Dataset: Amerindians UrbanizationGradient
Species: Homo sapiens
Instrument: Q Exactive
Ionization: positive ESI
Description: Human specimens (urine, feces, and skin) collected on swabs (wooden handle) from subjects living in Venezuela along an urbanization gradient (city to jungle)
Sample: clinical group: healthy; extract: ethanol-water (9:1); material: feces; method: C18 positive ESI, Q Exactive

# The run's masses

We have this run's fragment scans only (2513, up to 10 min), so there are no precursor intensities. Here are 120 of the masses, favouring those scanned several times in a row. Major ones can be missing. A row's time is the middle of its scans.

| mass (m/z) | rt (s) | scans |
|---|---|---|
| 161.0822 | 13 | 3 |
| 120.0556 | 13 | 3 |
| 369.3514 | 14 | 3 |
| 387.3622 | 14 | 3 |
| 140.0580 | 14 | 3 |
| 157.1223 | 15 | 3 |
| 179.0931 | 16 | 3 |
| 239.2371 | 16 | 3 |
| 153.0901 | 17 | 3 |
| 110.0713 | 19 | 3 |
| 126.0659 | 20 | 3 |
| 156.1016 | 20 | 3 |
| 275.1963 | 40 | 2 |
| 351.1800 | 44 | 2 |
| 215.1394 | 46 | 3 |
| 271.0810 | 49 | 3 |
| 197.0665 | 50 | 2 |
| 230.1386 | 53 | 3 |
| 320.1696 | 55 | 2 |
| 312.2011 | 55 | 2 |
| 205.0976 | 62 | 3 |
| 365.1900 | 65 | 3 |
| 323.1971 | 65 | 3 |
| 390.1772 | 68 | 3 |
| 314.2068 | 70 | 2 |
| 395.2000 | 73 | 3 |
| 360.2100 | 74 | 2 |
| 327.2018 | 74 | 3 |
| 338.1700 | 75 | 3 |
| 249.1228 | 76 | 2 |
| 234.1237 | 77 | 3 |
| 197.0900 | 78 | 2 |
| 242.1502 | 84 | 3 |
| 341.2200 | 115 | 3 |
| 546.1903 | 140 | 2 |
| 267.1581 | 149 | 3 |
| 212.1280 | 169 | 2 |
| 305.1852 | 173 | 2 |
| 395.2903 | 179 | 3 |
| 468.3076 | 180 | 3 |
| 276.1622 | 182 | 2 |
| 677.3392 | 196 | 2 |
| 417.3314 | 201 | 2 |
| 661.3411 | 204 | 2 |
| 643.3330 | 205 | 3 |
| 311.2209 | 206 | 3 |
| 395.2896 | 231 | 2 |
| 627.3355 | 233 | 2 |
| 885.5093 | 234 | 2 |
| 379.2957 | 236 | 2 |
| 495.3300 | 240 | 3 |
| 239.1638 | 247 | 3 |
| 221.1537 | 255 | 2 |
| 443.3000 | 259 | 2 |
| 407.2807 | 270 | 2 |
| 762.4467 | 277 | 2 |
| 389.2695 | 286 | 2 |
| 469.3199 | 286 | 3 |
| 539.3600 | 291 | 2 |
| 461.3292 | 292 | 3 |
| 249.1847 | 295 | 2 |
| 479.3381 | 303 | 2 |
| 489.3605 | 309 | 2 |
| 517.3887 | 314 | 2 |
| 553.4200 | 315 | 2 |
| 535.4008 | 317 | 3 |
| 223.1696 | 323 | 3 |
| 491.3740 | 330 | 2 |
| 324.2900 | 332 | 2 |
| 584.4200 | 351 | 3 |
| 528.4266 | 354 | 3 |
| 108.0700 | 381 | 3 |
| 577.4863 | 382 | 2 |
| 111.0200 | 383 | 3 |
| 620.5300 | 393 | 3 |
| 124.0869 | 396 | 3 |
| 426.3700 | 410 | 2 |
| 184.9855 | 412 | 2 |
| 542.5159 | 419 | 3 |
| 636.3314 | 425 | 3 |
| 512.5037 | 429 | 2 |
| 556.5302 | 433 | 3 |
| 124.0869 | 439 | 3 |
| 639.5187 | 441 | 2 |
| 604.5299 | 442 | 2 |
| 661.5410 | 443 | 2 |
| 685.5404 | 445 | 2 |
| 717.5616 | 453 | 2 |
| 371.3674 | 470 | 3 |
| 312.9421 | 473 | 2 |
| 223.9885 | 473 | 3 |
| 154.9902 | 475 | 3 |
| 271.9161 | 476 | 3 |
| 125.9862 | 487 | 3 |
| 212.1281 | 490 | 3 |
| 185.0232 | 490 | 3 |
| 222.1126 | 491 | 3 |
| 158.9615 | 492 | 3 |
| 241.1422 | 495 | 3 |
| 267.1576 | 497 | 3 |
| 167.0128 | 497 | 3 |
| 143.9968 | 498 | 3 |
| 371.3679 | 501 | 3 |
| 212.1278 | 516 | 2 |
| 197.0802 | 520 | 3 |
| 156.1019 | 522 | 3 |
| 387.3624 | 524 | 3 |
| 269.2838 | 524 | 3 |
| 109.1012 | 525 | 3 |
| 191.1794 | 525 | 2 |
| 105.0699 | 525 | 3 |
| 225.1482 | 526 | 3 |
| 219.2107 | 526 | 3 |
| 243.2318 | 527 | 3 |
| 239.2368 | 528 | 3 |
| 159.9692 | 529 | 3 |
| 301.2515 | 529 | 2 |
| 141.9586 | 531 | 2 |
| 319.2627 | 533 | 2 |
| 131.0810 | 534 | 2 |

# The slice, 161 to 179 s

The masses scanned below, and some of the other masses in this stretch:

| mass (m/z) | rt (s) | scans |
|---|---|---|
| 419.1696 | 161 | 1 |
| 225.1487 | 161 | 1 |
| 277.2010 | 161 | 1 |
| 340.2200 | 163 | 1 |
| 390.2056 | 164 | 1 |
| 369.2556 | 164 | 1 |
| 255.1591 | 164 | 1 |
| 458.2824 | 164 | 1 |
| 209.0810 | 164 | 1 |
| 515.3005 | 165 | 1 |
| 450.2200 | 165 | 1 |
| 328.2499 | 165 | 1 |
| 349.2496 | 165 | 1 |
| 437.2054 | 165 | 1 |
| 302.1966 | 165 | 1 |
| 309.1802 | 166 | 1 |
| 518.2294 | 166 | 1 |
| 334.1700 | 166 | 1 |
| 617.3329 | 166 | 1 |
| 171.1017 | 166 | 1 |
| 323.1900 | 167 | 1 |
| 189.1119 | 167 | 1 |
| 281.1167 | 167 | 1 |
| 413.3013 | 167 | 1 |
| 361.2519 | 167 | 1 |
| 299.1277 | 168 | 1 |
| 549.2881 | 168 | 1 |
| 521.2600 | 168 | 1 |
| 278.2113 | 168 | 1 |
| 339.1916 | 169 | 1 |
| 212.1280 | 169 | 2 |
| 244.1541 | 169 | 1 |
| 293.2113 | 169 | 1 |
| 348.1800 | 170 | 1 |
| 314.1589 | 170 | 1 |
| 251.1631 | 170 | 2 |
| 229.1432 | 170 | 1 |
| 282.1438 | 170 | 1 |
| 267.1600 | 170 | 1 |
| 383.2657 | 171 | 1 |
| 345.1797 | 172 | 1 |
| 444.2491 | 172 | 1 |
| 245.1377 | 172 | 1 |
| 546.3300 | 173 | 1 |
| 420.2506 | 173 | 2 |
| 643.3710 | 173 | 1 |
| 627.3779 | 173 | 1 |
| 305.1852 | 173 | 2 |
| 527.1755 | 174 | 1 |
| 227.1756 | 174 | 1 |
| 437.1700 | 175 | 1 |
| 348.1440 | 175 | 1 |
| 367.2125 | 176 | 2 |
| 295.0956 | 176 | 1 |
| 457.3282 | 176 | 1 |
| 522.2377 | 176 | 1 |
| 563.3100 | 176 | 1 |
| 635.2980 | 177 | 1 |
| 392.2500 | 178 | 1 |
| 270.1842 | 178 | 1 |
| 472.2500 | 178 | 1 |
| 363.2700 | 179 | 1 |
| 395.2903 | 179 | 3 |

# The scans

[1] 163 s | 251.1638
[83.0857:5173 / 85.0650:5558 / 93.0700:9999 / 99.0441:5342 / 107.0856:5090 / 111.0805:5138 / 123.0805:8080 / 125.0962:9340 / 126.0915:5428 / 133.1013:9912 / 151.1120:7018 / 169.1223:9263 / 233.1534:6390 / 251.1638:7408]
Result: Neutral losses: H2O to 233.1534. Low-mass fragments fit 107.0856 C8H11+, 93.0700 C7H9+, 83.0857 C6H11+. No formula scored well. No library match.

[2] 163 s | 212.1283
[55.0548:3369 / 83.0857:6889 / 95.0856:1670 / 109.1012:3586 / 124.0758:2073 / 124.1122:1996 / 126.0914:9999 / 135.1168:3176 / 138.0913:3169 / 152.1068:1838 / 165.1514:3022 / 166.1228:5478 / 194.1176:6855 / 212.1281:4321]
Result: The ion is C11H18NO3+.
Peaks: 55.0548 = C4H7+ (loss of C7H11NO3); 83.0857 = C6H11+ (loss of C5H7NO3); 95.0856 = C7H11+ (loss of C4H7NO3); 109.1012 = C8H13+ (loss of C3H5NO3); 124.0758 = C7H10NO+ (loss of C4H8O2); 124.1122 = C8H14N+ (loss of C3H4O3); 126.0914 = C7H12NO+ (loss of C4H6O2); 135.1168 = C10H15+ (loss of CH3NO3); 138.0913 = C8H12NO+ (loss of C3H6O2); 152.1068 = C9H14NO+ (loss of C2H4O2); 166.1228 = C10H16NO+ (loss of CH2O2); 194.1176 = C11H16NO2+ (loss of H2O); 212.1281 = precursor

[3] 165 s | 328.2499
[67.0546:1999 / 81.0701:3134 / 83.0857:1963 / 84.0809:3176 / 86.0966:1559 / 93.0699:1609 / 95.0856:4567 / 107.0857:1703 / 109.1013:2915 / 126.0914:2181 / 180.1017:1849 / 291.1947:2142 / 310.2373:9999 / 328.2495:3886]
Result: Best ion formula, uncertain: C18H34NO4+.
Peaks: 67.0546 = C5H7+; 81.0701 = C6H9+; 83.0857 = C6H11+; 84.0809 = C5H10N+; 86.0966 = C5H12N+; 93.0699 = C7H9+; 95.0856 = C7H11+; 107.0857 = C8H11+; 109.1013 = C8H13+; 126.0914 = C7H12NO+; 180.1017 = C10H14NO2+; 310.2373 = C18H32NO3+ (loss of H2O); 328.2495 = precursor

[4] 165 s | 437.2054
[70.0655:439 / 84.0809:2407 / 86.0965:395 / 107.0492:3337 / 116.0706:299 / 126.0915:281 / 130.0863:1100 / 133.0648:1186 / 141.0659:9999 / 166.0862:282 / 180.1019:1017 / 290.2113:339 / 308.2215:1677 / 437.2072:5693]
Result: Low-mass fragments fit 141.0659 C6H9N2O2+, 84.0809 C5H10N+. Commonly read as 84.0809 (lysine or pipecolate immonium), though other structures fit. No formula scored well. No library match.

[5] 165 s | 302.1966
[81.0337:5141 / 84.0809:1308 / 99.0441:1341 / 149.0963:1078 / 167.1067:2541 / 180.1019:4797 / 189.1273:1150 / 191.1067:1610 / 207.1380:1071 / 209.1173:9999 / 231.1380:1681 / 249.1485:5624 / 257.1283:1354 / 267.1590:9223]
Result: Likely formula C15H24O5 ([M+NH4]+, ion C15H28NO5+).
Peaks: 81.0337 = C5H5O+; 99.0441 = C5H7O2+; 149.0963 = C10H13O+; 167.1067 = C10H15O2+ (loss of C5H13NO3); 189.1273 = C13H17O+; 191.1067 = C12H15O2+; 207.1380 = C13H19O2+; 209.1173 = C12H17O3+; 231.1380 = C15H19O2+; 249.1485 = C15H21O3+ (loss of 2 H2O + NH3); 267.1590 = C15H23O4+ (loss of H2O + NH3)

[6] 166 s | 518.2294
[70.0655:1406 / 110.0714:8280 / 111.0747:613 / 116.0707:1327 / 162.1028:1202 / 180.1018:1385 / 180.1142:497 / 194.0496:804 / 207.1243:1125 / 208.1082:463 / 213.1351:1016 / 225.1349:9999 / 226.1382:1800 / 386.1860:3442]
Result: Neutral losses: C5H8O4 to 386.1860. Low-mass fragments fit 116.0707 C5H10NO2+, 70.0655 C4H8N+. No formula scored well. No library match.

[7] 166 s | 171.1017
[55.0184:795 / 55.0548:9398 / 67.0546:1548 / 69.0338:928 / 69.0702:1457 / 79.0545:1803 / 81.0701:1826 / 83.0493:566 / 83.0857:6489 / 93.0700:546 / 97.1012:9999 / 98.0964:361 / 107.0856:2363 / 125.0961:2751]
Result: The ion is C9H15O3+. Class: Lactones.
Peaks: 55.0184 = C3H3O+ (loss of C6H12O2); 55.0548 = C4H7+ (loss of C5H8O3); 67.0546 = C5H7+ (loss of C4H8O3); 69.0338 = C4H5O+ (loss of C5H10O2); 69.0702 = C5H9+ (loss of C4H6O3); 79.0545 = C6H7+ (loss of C3H8O3); 81.0701 = C6H9+ (loss of C3H6O3); 83.0493 = C5H7O+ (loss of C4H8O2); 83.0857 = C6H11+ (loss of C3H4O3); 93.0700 = C7H9+ (loss of C2H6O3); 97.1012 = C7H13+ (loss of C2H2O3); 107.0856 = C8H11+ (loss of CH2O2 + H2O); 125.0961 = C8H13O+ (loss of CH2O2)

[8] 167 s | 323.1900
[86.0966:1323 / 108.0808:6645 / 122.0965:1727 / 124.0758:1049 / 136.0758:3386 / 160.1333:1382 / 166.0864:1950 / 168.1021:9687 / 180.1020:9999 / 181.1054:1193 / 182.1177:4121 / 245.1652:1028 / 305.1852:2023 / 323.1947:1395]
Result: Low-mass fragments fit 122.0965 C8H12N+, 108.0808 C7H10N+, 86.0966 C5H12N+. No formula scored well. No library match.

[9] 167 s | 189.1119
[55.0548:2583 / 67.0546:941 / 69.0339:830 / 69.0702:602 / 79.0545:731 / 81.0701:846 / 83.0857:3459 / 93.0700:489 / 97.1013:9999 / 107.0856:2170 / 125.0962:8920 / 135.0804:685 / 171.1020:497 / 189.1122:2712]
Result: Likely formula C9H16O4 ([M+H]+, ion C9H17O4+). Class: Fatty Acyls.
Possible structures for C9H16O4 [M+H]+ (probability): Azelaic acid, O=C(O)CCCCCCCC(=O)O 0.43; 3-ethylheptanedioic acid, CCC(CCCC(=O)O)CC(=O)O 0.03; 3,4-dimethylheptanedioic acid, CC(CCC(=O)O)C(C)CC(=O)O 0.03; something else 0.51
Peaks: 55.0548 = C4H7+ (loss of C5H10O4); 67.0546 = C5H7+ (loss of C4H10O4); 69.0339 = C4H5O+ (loss of C5H12O3); 69.0702 = C5H9+ (loss of C4H8O4); 79.0545 = C6H7+; 81.0701 = C6H9+ (loss of C3H8O4); 83.0857 = C6H11+ (loss of C3H6O4); 93.0700 = C7H9+; 97.1013 = C7H13+ (loss of C2H4O4); 107.0856 = C8H11+; 125.0962 = C8H13O+ (loss of CH2O2 + H2O); 135.0804 = C9H11O+ (loss of 3 H2O); 171.1020 = C9H15O3+ (loss of H2O); 189.1122 = precursor

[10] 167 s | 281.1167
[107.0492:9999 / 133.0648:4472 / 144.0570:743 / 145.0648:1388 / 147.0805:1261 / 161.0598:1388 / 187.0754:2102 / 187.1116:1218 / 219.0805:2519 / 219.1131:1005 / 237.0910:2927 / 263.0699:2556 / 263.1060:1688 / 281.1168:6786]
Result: The ion is C18H17O3+.
Peaks: 107.0492 = C7H7O+ (loss of C11H10O2); 133.0648 = C9H9O+ (loss of C9H8O2); 145.0648 = C10H9O+ (loss of C8H8O2); 147.0805 = C10H11O+ (loss of C8H6O2); 161.0598 = C10H9O2+ (loss of C8H8O); 187.0754 = C12H11O2+ (loss of C6H6O); 219.0805 = C16H11O+ (loss of C2H6O2); 237.0910 = C16H13O2+ (loss of C2H4O); 263.1060 = C18H15O2+ (loss of H2O); 281.1168 = precursor

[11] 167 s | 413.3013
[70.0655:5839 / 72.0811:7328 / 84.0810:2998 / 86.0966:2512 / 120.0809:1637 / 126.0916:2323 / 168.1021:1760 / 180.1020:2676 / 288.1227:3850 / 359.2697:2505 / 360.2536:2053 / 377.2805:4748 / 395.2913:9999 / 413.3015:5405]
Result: Likely formula C22H40N2O5 ([M+H]+, ion C22H41N2O5+).
Peaks: 70.0655 = C4H8N+; 72.0811 = C4H10N+; 84.0810 = C5H10N+; 86.0966 = C5H12N+; 120.0809 = C8H10N+; 126.0916 = C7H12NO+; 168.1021 = C9H14NO2+; 180.1020 = C10H14NO2+; 359.2697 = C22H35N2O2+ (loss of 3 H2O); 360.2536 = C22H34NO3+ (loss of 2 H2O + NH3); 377.2805 = C22H37N2O3+ (loss of 2 H2O); 395.2913 = C22H39N2O4+ (loss of H2O); 413.3015 = precursor

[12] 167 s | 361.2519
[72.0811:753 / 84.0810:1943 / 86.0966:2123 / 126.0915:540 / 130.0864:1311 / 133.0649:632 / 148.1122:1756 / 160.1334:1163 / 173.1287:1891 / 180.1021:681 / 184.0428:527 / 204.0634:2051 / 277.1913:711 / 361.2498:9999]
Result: Low-mass fragments fit 148.1122 C10H14N+, 86.0966 C5H12N+, 84.0810 C5H10N+, 72.0811 C4H10N+. Commonly read as 86.0966 (leucine or isoleucine immonium), 84.0810 (lysine or pipecolate immonium), though other structures fit. No formula scored well. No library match.

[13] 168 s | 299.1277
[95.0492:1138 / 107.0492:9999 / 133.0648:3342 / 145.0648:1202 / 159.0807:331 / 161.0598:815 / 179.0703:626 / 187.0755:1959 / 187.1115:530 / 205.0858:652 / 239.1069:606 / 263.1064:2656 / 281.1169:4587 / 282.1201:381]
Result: Level 3: C18H18O4 | [M+H]+ | Enterolactone or isomer | O=C1OCC(Cc2cccc(O)c2)C1Cc1cccc(O)c1. (Lignans, neolignans and related compounds / Furanoid lignans).
Peaks: 107.0492 = C7H7O+ (loss of C11H12O3); 133.0648 = C9H9O+ (loss of C9H10O3); 145.0648 = C10H9O+ (loss of C8H10O3); 159.0807 = C11H11O+ (loss of C7H8O3); 161.0598 = C10H9O2+ (loss of C8H10O2); 179.0703 = C10H11O3+ (loss of C8H8O); 187.0755 = C12H11O2+ (loss of C6H8O2); 205.0858 = C12H13O3+ (loss of C6H6O); 239.1069 = C16H15O2+ (loss of C2H4O2); 263.1064 = C18H15O2+ (loss of 2 H2O); 281.1169 = C18H17O3+ (loss of H2O)

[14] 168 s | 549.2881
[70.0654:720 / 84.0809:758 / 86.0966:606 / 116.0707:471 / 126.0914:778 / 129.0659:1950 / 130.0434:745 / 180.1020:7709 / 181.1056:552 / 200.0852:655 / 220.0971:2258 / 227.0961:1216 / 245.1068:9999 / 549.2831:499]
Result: Low-mass fragments fit 129.0659 C5H9N2O2+, 86.0966 C5H12N+, 84.0809 C5H10N+, 70.0654 C4H8N+. No formula scored well. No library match.

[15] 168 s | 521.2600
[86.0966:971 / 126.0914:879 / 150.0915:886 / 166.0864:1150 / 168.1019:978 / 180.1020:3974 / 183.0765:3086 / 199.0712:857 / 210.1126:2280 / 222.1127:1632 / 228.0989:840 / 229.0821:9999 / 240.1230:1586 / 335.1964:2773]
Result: Low-mass fragments fit 86.0966 C5H12N+. No formula scored well. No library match.

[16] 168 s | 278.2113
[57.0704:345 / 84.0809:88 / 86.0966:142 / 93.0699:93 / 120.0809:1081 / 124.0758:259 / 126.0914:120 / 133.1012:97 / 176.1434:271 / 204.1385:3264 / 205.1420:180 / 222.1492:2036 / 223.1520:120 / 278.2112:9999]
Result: Likely formula C17H27NO2 ([M+H]+, ion C17H28NO2+).
Peaks: 57.0704 = C4H9+; 86.0966 = C5H12N+ (loss of C12H16O2); 120.0809 = C8H10N+ (loss of C9H18O2); 124.0758 = C7H10NO+ (loss of C10H18O); 176.1434 = C12H18N+ (loss of C5H10O2); 204.1385 = C13H18NO+ (loss of C4H10O); 222.1492 = C13H20NO2+ (loss of C4H8); 278.2112 = precursor

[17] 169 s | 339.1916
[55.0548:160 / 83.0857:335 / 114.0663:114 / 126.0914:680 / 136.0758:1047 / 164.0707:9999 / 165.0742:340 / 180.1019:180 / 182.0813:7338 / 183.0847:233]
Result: Likely formula C17H26N2O5 ([M+H]+, ion C17H27N2O5+). Class: Carboxylic acids and derivatives. A better scan would help confirm this.
Peaks: 126.0914 = C7H12NO+; 136.0758 = C8H10NO+; 164.0707 = C9H10NO2+ (loss of C8H17NO3); 182.0813 = C9H12NO3+ (loss of C8H15NO2)

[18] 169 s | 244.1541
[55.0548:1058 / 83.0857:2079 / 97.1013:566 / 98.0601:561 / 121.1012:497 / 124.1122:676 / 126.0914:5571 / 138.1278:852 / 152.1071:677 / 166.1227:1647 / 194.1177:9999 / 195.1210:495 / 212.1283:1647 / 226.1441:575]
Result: The ion is C12H22NO4+.
Peaks: 55.0548 = C4H7+ (loss of C8H15NO4); 83.0857 = C6H11+ (loss of C6H11NO4); 97.1013 = C7H13+ (loss of C5H9NO4); 98.0601 = C5H8NO+ (loss of C7H14O3); 124.1122 = C8H14N+ (loss of C4H8O4); 126.0914 = C7H12NO+ (loss of C5H10O3); 138.1278 = C9H16N+ (loss of C3H6O4); 152.1071 = C9H14NO+ (loss of C3H8O3); 166.1227 = C10H16NO+ (loss of C2H6O3); 194.1177 = C11H16NO2+; 212.1283 = C11H18NO3+ (loss of CH4O); 226.1441 = C12H20NO3+ (loss of H2O)

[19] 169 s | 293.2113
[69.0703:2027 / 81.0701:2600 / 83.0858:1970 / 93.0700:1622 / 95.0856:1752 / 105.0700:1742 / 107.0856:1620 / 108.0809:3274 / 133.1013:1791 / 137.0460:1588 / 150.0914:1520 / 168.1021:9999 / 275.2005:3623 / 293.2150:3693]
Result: Neutral losses: H2O to 275.2005. Low-mass fragments fit 107.0856 C8H11+, 105.0700 C8H9+, 95.0856 C7H11+, 93.0700 C7H9+, 83.0858 C6H11+, 81.0701 C6H9+, 69.0703 C5H9+. No formula scored well. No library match.

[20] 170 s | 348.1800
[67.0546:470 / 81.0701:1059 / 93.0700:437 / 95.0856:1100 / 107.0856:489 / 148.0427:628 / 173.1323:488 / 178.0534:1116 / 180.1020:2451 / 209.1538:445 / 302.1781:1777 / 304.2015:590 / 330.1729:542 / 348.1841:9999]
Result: Low-mass fragments fit 173.1323 C13H17+, 107.0856 C8H11+, 95.0856 C7H11+, 93.0700 C7H9+, 81.0701 C6H9+, 67.0546 C5H7+. No formula scored well. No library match.

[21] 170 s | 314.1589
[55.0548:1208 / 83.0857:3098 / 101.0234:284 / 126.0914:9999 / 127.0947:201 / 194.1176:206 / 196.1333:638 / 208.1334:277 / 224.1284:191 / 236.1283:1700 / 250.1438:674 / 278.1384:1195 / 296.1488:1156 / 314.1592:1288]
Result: The ion is C15H24NO6+. Class: Carboxylic acids and derivatives.
Peaks: 55.0548 = C4H7+; 83.0857 = C6H11+; 126.0914 = C7H12NO+ (loss of C8H12O5); 196.1333 = C11H18NO2+ (loss of C4H6O4); 236.1283 = C13H18NO3+ (loss of C2H6O3); 250.1438 = C14H20NO3+ (loss of CH2O2 + H2O); 278.1384 = C15H20NO4+ (loss of 2 H2O); 296.1488 = C15H22NO5+ (loss of H2O); 314.1592 = precursor

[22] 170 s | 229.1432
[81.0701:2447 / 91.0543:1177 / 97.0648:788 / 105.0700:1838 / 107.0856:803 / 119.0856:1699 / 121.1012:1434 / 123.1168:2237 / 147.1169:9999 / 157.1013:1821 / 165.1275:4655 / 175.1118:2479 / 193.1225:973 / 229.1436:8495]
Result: Lipid FA 12:2;O2 (C12H20O4, [M+H]+), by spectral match. The places of the oxygens and of any double bond are not determined. Class: fatty acid.
Peaks: 81.0701 = C6H9+ (loss of C6H12O4); 91.0543 = C7H7+; 97.0648 = C6H9O+ (loss of C6H12O3); 105.0700 = C8H9+; 107.0856 = C8H11+ (loss of C4H10O4); 119.0856 = C9H11+; 123.1168 = C9H15+ (loss of C3H6O4); 147.1169 = C11H15+; 157.1013 = C12H13+; 165.1275 = C11H17O+ (loss of CH2O2 + H2O); 175.1118 = C12H15O+ (loss of 3 H2O); 193.1225 = C12H17O2+ (loss of 2 H2O); 229.1436 = precursor

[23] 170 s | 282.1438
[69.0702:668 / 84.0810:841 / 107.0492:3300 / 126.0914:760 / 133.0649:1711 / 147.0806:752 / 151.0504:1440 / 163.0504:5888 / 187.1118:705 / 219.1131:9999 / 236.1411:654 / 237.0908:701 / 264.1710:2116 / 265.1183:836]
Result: Likely formula C13H19N3O4 ([M+H]+, ion C13H20N3O4+).
Peaks: 69.0702 = C5H9+; 84.0810 = C5H10N+ (loss of C8H10N2O4); 107.0492 = C7H7O+ (loss of C6H13N3O3); 126.0914 = C7H12NO+ (loss of C6H8N2O3); 133.0649 = C9H9O+ (loss of C4H11N3O3); 147.0806 = C10H11O+ (loss of C3H9N3O3); 151.0504 = C7H7N2O2+ (loss of C6H13NO2); 163.0504 = C8H7N2O2+ (loss of C5H13NO2); 219.1131 = C12H15N2O2+ (loss of CH5NO2); 265.1183 = C13H17N2O4+ (loss of NH3)

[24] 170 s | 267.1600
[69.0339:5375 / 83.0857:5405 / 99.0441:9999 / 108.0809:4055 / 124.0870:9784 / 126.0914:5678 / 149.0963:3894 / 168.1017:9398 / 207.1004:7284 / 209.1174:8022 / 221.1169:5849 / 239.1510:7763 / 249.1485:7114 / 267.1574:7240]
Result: Comes out with scan 5, and together they fit one molecule, C15H24O5, as [M+NH4]+ there and [M+H-H2O]+ here. Going by this scan only: Low-mass fragments fit 108.0809 C7H10N+, 83.0857 C6H11+, 69.0339 C4H5O+. No formula scored well. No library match.

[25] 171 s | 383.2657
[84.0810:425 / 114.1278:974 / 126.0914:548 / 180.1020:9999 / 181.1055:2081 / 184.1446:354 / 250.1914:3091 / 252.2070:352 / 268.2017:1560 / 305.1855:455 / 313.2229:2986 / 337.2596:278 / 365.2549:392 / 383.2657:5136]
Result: Likely formula C19H34N4O4 ([M+H]+, ion C19H35N4O4+).
Peaks: 84.0810 = C5H10N+; 114.1278 = C7H16N+; 126.0914 = C7H12NO+; 180.1020 = C10H14NO2+; 250.1914 = C14H24N3O+ (loss of C5H11NO3); 268.2017 = C14H26N3O2+ (loss of C5H9NO2); 305.1855 = C17H25N2O3+; 313.2229 = C15H29N4O3+ (loss of C4H6O); 383.2657 = precursor

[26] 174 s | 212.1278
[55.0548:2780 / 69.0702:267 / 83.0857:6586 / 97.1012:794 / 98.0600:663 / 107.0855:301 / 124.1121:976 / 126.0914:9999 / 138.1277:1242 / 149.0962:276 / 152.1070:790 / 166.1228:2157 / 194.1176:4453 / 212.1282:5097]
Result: The ion is C11H18NO3+.
Peaks: 55.0548 = C4H7+ (loss of C7H11NO3); 83.0857 = C6H11+ (loss of C5H7NO3); 97.1012 = C7H13+ (loss of C4H5NO3); 98.0600 = C5H8NO+ (loss of C6H10O2); 124.1121 = C8H14N+ (loss of C3H4O3); 126.0914 = C7H12NO+ (loss of C4H6O2); 138.1277 = C9H16N+ (loss of C2H2O3); 152.1070 = C9H14NO+ (loss of C2H4O2); 166.1228 = C10H16NO+ (loss of CH2O2); 194.1176 = C11H16NO2+ (loss of H2O); 212.1282 = precursor

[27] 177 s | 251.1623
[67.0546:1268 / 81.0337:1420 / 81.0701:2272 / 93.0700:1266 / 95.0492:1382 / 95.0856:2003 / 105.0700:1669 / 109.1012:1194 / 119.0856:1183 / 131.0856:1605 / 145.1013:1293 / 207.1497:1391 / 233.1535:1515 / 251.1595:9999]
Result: Low-mass fragments fit 145.1013 C11H13+, 131.0856 C10H11+, 119.0856 C9H11+, 109.1012 C8H13+, 105.0700 C8H9+, 95.0856 C7H11+, 93.0700 C7H9+, 81.0701 C6H9+, 67.0546 C5H7+. No formula scored well. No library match.

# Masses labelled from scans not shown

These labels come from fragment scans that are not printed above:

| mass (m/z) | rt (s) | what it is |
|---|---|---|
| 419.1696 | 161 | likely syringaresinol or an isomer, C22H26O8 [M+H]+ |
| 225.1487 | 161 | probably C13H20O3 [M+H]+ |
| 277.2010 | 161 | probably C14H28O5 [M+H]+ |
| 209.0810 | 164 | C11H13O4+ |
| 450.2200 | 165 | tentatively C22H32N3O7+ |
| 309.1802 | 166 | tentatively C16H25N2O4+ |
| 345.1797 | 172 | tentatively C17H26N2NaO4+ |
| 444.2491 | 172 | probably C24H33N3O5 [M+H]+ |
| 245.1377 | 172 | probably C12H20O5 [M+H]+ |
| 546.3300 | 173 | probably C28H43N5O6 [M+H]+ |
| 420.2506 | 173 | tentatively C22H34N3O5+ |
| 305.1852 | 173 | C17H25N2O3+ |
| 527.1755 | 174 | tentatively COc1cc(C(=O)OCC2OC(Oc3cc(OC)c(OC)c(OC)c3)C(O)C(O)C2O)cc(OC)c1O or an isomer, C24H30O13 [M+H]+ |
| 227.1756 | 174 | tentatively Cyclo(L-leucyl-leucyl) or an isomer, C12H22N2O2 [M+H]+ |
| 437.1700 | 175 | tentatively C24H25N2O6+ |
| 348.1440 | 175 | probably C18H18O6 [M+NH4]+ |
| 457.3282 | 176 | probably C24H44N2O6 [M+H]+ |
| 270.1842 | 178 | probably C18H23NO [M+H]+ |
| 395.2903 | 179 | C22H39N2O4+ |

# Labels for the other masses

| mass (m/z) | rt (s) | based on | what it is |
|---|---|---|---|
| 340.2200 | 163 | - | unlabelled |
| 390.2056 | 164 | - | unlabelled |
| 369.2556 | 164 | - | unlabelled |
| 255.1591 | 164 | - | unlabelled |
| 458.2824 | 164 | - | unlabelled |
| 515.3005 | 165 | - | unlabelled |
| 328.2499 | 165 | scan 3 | tentatively C18H34NO4+ |
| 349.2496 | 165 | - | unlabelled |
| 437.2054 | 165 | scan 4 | unlabelled |
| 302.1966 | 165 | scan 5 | probably C15H24O5 [M+NH4]+ |
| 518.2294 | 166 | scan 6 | unlabelled |
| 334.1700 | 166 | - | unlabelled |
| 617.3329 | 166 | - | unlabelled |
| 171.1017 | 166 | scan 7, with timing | probably [M+H-H2O]+ of the molecule that gives 189.1119 (C9H16O4) |
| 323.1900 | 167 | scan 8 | unlabelled |
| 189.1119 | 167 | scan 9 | probably C9H16O4 [M+H]+ |
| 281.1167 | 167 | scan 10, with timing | probably [M+H-H2O]+ of the molecule that gives 299.1277 (tentatively Enterolactone or an isomer) |
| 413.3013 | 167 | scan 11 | probably C22H40N2O5 [M+H]+ |
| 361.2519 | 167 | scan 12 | unlabelled |
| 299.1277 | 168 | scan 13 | tentatively Enterolactone or an isomer, C18H18O4 [M+H]+ |
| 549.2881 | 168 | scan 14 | unlabelled |
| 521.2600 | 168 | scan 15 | unlabelled |
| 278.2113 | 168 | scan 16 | probably C17H27NO2 [M+H]+ |
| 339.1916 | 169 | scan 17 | probably C17H26N2O5 [M+H]+ |
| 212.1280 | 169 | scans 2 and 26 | C11H18NO3+ |
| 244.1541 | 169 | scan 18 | C12H22NO4+ |
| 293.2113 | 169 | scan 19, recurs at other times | unlabelled (perhaps background, or a peak's tail) |
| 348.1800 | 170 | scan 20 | unlabelled |
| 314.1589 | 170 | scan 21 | C15H24NO6+ |
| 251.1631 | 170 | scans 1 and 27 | unlabelled |
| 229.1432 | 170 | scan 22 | putatively FA 12:2;O2, C12H20O4 [M+H]+ |
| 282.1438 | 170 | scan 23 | probably C13H19N3O4 [M+H]+ |
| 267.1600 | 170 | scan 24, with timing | probably [M+H-H2O]+ of the molecule that gives 302.1966 (C15H24O5) |
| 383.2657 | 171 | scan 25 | probably C19H34N4O4 [M+H]+ |
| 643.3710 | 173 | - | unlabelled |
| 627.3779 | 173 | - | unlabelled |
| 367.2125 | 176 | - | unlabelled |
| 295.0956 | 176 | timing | probably [M+H-2H2O]+ of the molecule that gives 348.1440 (C18H18O6) |
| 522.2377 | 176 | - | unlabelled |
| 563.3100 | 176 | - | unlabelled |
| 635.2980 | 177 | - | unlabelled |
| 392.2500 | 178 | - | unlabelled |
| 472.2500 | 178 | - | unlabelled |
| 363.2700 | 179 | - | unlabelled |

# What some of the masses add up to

- At 165 s, 2 masses probably come from one molecule, C15H24O5: 302.1966 [M+NH4]+ and 267.1600 [M+H-H2O]+.
- At 167 s, 2 masses probably come from one molecule, C9H16O4: 189.1119 [M+H]+ and 171.1017 [M+H-H2O]+.
- At 168 s, 2 masses probably come from one molecule, tentatively Enterolactone or an isomer (C18H18O4): 299.1277 [M+H]+ and 281.1167 [M+H-H2O]+.
- At 175 s, 2 masses probably come from one molecule, C18H18O6: 348.1440 [M+NH4]+ and 295.0956 [M+H-2H2O]+.